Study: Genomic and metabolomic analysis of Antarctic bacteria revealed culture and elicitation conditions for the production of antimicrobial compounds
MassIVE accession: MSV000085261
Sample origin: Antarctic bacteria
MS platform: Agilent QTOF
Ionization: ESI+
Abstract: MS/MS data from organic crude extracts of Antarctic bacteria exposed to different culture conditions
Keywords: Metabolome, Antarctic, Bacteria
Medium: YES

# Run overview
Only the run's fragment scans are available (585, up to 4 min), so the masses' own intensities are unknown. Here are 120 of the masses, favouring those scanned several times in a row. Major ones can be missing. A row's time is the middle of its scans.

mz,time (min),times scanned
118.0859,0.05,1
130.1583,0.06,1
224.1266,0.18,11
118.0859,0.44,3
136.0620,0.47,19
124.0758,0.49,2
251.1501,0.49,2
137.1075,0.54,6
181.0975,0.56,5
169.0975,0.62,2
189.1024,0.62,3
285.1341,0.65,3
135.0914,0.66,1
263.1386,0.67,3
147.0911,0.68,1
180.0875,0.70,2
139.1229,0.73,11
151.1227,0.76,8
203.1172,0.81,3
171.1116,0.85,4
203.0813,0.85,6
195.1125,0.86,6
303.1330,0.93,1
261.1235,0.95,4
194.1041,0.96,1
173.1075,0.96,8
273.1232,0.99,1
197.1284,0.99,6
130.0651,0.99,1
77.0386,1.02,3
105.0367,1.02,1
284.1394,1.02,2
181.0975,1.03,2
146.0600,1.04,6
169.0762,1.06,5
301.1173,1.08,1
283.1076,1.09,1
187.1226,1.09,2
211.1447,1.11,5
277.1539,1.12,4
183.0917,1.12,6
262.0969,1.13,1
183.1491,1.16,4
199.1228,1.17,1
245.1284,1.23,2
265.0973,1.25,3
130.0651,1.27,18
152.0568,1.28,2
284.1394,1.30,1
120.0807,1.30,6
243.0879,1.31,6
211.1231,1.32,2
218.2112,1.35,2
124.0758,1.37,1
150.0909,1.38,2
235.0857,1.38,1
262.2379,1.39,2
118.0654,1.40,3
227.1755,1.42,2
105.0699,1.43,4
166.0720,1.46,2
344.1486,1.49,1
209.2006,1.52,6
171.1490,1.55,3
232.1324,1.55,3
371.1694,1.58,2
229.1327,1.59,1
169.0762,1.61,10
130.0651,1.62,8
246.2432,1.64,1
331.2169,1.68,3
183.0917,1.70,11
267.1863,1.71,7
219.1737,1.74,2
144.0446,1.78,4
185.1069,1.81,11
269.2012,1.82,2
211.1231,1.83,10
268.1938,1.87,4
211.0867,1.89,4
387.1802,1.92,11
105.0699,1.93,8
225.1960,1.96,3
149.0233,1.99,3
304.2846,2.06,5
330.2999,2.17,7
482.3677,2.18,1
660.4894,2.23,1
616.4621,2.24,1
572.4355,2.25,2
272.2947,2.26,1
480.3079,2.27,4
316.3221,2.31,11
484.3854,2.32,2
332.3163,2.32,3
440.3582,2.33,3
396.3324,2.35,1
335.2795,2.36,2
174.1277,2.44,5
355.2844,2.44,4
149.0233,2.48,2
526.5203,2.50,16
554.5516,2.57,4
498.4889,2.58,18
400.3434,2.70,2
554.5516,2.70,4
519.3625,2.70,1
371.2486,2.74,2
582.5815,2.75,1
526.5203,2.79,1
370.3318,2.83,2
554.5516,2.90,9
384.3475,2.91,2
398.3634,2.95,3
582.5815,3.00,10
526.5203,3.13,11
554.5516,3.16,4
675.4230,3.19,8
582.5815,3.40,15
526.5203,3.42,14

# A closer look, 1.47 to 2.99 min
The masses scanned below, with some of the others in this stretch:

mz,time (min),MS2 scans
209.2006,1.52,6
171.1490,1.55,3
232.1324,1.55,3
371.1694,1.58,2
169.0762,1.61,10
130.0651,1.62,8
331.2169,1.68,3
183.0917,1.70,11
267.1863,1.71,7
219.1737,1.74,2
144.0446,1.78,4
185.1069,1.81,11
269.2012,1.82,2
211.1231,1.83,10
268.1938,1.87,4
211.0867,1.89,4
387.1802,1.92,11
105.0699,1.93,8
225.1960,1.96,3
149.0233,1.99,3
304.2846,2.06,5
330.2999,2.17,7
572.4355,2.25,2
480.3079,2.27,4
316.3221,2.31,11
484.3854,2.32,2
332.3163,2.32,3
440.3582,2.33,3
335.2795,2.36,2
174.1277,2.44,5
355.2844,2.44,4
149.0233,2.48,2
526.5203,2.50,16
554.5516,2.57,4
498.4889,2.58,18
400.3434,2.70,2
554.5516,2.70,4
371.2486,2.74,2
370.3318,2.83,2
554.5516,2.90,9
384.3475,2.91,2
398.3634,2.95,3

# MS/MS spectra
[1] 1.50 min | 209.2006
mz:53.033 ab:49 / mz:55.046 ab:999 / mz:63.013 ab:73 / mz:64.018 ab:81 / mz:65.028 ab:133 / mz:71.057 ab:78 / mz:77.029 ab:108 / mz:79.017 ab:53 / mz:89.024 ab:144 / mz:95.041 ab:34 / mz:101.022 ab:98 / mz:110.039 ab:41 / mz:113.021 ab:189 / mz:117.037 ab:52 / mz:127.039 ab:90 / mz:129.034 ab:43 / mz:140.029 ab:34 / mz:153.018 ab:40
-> Composition C13H25N2+; not identified further. This scan alone may not settle the call. Much of the strong signal is not assigned to this ion.

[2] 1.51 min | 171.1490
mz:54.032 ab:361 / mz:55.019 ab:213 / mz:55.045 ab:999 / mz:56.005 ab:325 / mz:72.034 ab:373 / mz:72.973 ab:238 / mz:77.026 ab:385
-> Best ion formula, uncertain: C9H19N2O+. This scan alone may not settle the call. Much of the strong signal is not assigned to this ion.

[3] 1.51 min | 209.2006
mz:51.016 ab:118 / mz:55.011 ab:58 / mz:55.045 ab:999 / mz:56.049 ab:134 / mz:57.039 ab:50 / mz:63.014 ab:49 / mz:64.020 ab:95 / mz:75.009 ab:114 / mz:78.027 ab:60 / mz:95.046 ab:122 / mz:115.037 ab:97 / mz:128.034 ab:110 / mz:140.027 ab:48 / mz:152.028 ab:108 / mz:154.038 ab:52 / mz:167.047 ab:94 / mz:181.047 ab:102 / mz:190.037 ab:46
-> Best ion formula, uncertain: C13H25N2+. This scan alone may not settle the call. Much of the strong signal is not assigned to this ion.

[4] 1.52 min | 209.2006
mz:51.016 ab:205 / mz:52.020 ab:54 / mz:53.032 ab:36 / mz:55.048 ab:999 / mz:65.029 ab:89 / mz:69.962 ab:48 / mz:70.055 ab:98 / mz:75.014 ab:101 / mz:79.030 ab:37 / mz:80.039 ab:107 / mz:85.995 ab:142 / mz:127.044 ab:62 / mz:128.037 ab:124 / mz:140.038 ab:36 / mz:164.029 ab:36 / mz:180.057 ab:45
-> Composition C13H25N2+; not identified further. This scan alone may not settle the call. Much of the strong signal is not assigned to this ion.

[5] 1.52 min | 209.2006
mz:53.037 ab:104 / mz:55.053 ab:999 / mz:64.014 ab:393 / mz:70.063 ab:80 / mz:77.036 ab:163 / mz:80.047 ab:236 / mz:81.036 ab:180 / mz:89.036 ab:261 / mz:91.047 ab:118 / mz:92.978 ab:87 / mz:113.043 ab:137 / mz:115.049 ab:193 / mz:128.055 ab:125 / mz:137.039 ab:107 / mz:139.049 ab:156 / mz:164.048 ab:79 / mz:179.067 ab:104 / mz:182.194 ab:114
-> Best ion formula, uncertain: C13H25N2+. Much of the strong signal is not assigned to this ion.

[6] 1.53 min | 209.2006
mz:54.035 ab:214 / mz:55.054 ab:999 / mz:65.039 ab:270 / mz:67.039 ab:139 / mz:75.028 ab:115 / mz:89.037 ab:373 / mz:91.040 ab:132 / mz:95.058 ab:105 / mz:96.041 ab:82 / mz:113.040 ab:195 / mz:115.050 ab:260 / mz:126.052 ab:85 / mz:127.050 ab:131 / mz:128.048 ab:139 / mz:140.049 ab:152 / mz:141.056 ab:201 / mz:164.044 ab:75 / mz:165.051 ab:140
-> Best ion formula, uncertain: C13H25N2+. Estimated probability 0.60.
Peak assignments: 54.035 C3H4N+; 55.054 C4H7+; 65.039 C5H5+; 89.037 C7H5+; 95.058 C5H7N2+

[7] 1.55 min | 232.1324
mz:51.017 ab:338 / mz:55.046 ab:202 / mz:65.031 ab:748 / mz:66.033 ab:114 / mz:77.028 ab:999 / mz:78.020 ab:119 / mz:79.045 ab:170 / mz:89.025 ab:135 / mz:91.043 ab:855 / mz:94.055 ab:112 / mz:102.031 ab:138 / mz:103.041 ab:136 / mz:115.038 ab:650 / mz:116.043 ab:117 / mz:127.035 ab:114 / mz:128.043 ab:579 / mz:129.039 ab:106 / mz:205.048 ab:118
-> Best ion formula, uncertain: C14H18NO2+. Much of the strong signal is not assigned to this ion.

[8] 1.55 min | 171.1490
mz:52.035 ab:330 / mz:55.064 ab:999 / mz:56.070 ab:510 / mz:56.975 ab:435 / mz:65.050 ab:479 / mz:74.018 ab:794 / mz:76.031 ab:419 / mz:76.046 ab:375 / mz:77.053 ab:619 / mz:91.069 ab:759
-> Composition C9H19N2O+; not identified further. This scan alone may not settle the call. Much of the strong signal is not assigned to this ion.

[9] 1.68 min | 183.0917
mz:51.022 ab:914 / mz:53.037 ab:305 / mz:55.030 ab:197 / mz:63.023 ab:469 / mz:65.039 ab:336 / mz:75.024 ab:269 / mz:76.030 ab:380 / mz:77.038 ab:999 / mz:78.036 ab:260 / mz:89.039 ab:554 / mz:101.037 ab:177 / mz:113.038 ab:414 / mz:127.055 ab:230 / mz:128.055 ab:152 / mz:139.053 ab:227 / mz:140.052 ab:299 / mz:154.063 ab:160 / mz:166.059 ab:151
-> Ion C12H11N2+, likely [M+H]+ of C12H10N2; structure open. Estimated probability 0.95.
Possible structures for C12H10N2 [M+H]+ (probability): 5,10-dihydrophenazine, c1ccc2c(c1)Nc1ccccc1N2 (0.07); 9H-carbazol-3-amine, Nc1ccc2[nH]c3ccccc3c2c1 (0.05); not listed (0.88)
Peak assignments: 51.022 C4H3+; 53.037 C4H5+; 55.030 C2H3N2+; 63.023 C5H3+; 65.039 C5H5+; 77.038 C6H5+; 89.039 C7H5+ (loss of C5H6N2); 101.037 C8H5+ (loss of C4H6N2); 113.038 C9H5+ (loss of C3H6N2); 127.055 C10H7+ (loss of C2H4N2); 139.053 C11H7+ (loss of CH4N2); 154.063 C11H8N+ (loss of CH3N)

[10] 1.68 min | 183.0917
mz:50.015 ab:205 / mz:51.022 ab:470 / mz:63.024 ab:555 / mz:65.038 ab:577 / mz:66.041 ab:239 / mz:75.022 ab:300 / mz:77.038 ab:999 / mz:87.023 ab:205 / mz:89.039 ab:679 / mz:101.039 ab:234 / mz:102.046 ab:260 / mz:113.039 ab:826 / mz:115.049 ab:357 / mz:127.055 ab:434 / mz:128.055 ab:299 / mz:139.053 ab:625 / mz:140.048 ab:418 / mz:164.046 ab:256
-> Ion C12H11N2+, likely [M+H]+ of C12H10N2; structure open. Estimated probability 0.98.
Possible structures for C12H10N2 [M+H]+ (probability): 5,10-dihydrophenazine, c1ccc2c(c1)Nc1ccccc1N2 (0.23); not listed (0.77)
Peak assignments: 51.022 C4H3+; 63.024 C5H3+; 65.038 C5H5+; 77.038 C6H5+; 89.039 C7H5+ (loss of C5H6N2); 101.039 C8H5+ (loss of C4H6N2); 113.039 C9H5+ (loss of C3H6N2); 127.055 C10H7+ (loss of C2H4N2); 139.053 C11H7+ (loss of CH4N2); 140.048 C10H6N+ (loss of C2H5N)

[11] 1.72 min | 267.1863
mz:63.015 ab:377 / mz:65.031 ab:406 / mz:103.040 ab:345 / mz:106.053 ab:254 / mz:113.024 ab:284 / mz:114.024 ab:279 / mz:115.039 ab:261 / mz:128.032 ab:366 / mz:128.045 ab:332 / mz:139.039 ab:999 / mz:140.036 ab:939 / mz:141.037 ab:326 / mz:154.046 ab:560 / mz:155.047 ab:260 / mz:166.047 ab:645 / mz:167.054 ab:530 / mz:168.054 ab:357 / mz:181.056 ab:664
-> Best ion formula, uncertain: C18H23N2+. This scan alone may not settle the call. Much of the strong signal is not assigned to this ion.

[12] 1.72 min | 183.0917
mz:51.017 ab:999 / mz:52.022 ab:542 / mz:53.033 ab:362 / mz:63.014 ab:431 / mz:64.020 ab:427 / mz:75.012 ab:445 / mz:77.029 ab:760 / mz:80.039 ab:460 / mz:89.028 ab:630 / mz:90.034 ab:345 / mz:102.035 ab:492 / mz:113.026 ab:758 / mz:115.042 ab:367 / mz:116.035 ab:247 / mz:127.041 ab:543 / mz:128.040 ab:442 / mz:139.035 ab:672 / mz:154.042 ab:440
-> Composition C12H11N2+; not identified further. This scan alone may not settle the call. Much of the strong signal is not assigned to this ion.

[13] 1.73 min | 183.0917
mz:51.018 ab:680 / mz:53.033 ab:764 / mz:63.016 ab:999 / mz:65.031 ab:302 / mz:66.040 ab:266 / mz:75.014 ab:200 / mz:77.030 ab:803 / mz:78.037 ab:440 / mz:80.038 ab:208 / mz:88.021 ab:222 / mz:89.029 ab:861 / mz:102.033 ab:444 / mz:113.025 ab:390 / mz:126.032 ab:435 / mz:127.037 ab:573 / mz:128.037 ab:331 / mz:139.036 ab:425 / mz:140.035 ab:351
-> Composition C12H11N2+; not identified further. This scan alone may not settle the call. Much of the strong signal is not assigned to this ion.

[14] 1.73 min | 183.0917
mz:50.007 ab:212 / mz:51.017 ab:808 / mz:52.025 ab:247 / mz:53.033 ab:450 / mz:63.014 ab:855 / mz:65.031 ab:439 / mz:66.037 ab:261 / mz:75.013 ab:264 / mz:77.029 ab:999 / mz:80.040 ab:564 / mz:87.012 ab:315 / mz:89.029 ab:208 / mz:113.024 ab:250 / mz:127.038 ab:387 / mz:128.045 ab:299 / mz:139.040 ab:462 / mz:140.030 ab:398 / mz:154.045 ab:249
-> Composition C12H11N2+; not identified further. This scan alone may not settle the call. Much of the strong signal is not assigned to this ion.

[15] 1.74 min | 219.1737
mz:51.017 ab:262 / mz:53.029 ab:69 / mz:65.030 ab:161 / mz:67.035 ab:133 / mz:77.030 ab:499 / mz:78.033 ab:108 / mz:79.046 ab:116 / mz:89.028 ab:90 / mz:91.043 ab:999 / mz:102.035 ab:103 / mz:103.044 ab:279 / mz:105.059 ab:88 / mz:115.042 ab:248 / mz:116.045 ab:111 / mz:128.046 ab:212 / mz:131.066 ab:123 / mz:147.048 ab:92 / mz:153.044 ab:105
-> Best ion formula, uncertain: C15H23O+. This scan alone may not settle the call. Much of the strong signal is not assigned to this ion.

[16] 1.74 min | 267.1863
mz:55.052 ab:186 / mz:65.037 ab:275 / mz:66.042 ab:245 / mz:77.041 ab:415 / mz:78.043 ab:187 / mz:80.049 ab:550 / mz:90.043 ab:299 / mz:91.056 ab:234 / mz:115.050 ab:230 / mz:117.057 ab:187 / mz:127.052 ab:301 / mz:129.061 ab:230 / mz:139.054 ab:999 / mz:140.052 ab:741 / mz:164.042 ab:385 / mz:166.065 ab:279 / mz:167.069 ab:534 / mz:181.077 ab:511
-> Composition C18H23N2+; not identified further. This scan alone may not settle the call. Much of the strong signal is not assigned to this ion.

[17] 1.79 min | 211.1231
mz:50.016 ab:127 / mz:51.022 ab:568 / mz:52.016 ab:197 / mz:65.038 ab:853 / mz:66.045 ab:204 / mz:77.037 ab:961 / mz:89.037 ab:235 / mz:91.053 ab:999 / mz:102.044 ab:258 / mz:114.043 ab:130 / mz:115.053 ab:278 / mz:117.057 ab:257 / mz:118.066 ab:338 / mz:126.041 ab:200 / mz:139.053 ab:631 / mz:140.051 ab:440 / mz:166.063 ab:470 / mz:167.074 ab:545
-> Ion C14H15N2+, likely [M+H]+ of C14H14N2; structure open. Estimated probability 0.87.
Possible structures for C14H14N2 [M+H]+ (probability): N,N-diphenylaziridin-1-amine, c1ccc(N(c2ccccc2)N2CC2)cc1 (0.07); 2-ethenyl-1,1-diphenylhydrazine, C=CNN(c1ccccc1)c1ccccc1 (0.05); not listed (0.88)
Peak assignments: 51.022 C4H3+; 65.038 C5H5+; 77.037 C6H5+; 89.037 C7H5+; 91.053 C7H7+; 115.053 C9H7+ (loss of C5H8N2); 118.066 C8H8N+ (loss of C6H7N); 139.053 C11H7+ (loss of C3H8N2); 140.051 C10H6N+ (loss of C4H9N); 166.063 C12H8N+ (loss of C2H7N)

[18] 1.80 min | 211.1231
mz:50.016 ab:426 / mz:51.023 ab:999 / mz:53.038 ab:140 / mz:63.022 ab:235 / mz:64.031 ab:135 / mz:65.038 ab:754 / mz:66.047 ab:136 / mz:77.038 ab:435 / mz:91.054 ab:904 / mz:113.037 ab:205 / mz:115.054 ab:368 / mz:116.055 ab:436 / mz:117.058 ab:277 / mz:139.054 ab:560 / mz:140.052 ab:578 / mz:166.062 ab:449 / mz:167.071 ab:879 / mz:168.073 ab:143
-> Ion C14H15N2+, likely [M+H]+ of C14H14N2; structure open. Estimated probability 0.86.
Possible structures for C14H14N2 [M+H]+ (probability): N,N-diphenylaziridin-1-amine, c1ccc(N(c2ccccc2)N2CC2)cc1 (0.07); 2-ethenyl-1,1-diphenylhydrazine, C=CNN(c1ccccc1)c1ccccc1 (0.05); not listed (0.88)
Peak assignments: 51.023 C4H3+; 53.038 C4H5+; 63.022 C5H3+; 65.038 C5H5+; 77.038 C6H5+; 91.054 C7H7+; 113.037 C9H5+ (loss of C5H10N2); 115.054 C9H7+ (loss of C5H8N2); 139.054 C11H7+ (loss of C3H8N2)

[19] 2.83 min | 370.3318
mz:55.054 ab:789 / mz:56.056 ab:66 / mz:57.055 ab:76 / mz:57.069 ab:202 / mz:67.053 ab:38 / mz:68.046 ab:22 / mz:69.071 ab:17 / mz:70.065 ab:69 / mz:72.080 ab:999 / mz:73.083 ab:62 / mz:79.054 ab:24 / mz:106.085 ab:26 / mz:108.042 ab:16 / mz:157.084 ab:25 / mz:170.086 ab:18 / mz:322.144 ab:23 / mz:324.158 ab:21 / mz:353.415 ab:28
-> Ion C22H44NO3+, likely [M+H]+ of C22H43NO3; structure open. Estimated probability 0.99. Class: Carboxylic acids and derivatives.
Peak assignments: 55.054 C4H7+; 57.069 C4H9+; 70.065 C4H8N+; 72.080 C4H10N+

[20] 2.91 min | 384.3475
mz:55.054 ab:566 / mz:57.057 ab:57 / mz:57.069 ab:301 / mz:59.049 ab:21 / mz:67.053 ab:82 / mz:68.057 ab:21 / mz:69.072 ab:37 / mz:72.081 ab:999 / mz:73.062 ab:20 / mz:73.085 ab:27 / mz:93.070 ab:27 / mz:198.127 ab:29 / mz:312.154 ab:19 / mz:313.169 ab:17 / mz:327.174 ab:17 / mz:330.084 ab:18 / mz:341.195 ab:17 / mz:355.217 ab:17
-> Ion C23H46NO3+, likely [M+H]+ of C23H45NO3; structure open. Estimated probability 0.97. Class: Carboxylic acids and derivatives.
Peak assignments: 55.054 C4H7+; 57.069 C4H9+; 67.053 C5H7+; 72.081 C4H10N+

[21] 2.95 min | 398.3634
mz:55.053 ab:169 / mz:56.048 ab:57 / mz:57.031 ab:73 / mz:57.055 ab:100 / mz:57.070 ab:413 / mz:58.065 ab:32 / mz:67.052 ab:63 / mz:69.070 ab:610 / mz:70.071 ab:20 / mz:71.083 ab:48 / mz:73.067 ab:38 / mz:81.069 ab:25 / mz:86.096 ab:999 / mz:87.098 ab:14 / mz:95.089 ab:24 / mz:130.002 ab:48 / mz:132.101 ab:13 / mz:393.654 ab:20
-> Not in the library, but it fragments like a known compound (CCCCCCCCCCCCCCCCCC(=O)NC(C(=O)O)C(C)C) offset by +14.0157 = +CH2. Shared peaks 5, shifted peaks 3. So [M+H]+ of C24H47NO3. Treat the relationship as a lead only.
Peak assignments: 55.053 C4H7+; 57.070 C4H9+; 69.070 C5H9+; 81.069 C6H9+; 86.096 C5H12N+; 132.101 C6H14NO2+

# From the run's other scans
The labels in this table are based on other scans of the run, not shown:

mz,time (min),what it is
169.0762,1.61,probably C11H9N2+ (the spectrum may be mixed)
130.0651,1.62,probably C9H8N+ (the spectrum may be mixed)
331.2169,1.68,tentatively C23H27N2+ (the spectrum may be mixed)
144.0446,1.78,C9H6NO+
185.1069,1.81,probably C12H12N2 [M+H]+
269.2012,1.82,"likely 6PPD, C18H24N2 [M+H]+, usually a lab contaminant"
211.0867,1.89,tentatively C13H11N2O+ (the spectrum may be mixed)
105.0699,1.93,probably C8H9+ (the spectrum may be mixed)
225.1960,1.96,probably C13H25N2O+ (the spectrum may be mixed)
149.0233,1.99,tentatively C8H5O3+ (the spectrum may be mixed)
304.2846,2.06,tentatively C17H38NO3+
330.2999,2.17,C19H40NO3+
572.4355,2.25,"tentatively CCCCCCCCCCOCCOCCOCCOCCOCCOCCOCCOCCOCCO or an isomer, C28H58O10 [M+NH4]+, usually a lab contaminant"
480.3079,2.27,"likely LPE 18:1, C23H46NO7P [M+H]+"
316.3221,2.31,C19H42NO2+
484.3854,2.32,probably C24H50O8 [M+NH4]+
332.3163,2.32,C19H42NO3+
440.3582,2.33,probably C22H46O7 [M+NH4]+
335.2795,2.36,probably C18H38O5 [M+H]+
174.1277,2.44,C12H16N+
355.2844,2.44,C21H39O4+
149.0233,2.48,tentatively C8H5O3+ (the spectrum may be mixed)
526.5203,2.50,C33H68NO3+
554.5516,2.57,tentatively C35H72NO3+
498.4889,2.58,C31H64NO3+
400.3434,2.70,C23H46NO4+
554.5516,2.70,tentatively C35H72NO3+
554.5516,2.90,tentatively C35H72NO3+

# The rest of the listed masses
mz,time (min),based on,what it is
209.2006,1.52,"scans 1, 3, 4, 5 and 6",probably C13H25N2+ (the spectrum may be mixed)
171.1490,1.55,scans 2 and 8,tentatively C9H19N2O+ (the spectrum may be mixed)
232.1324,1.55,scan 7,tentatively C14H18NO2+ (the spectrum may be mixed)
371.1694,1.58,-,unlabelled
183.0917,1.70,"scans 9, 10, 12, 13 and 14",probably C12H10N2 [M+H]+
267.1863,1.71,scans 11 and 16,tentatively C18H23N2+ (the spectrum may be mixed)
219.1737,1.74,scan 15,tentatively C15H23O+ (the spectrum may be mixed)
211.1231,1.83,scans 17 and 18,probably C14H14N2 [M+H]+
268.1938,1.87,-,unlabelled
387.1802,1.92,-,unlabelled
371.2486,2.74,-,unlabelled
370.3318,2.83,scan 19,probably C22H43NO3 [M+H]+
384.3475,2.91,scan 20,probably C23H45NO3 [M+H]+
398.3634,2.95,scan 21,probably C24H47NO3 [M+H]+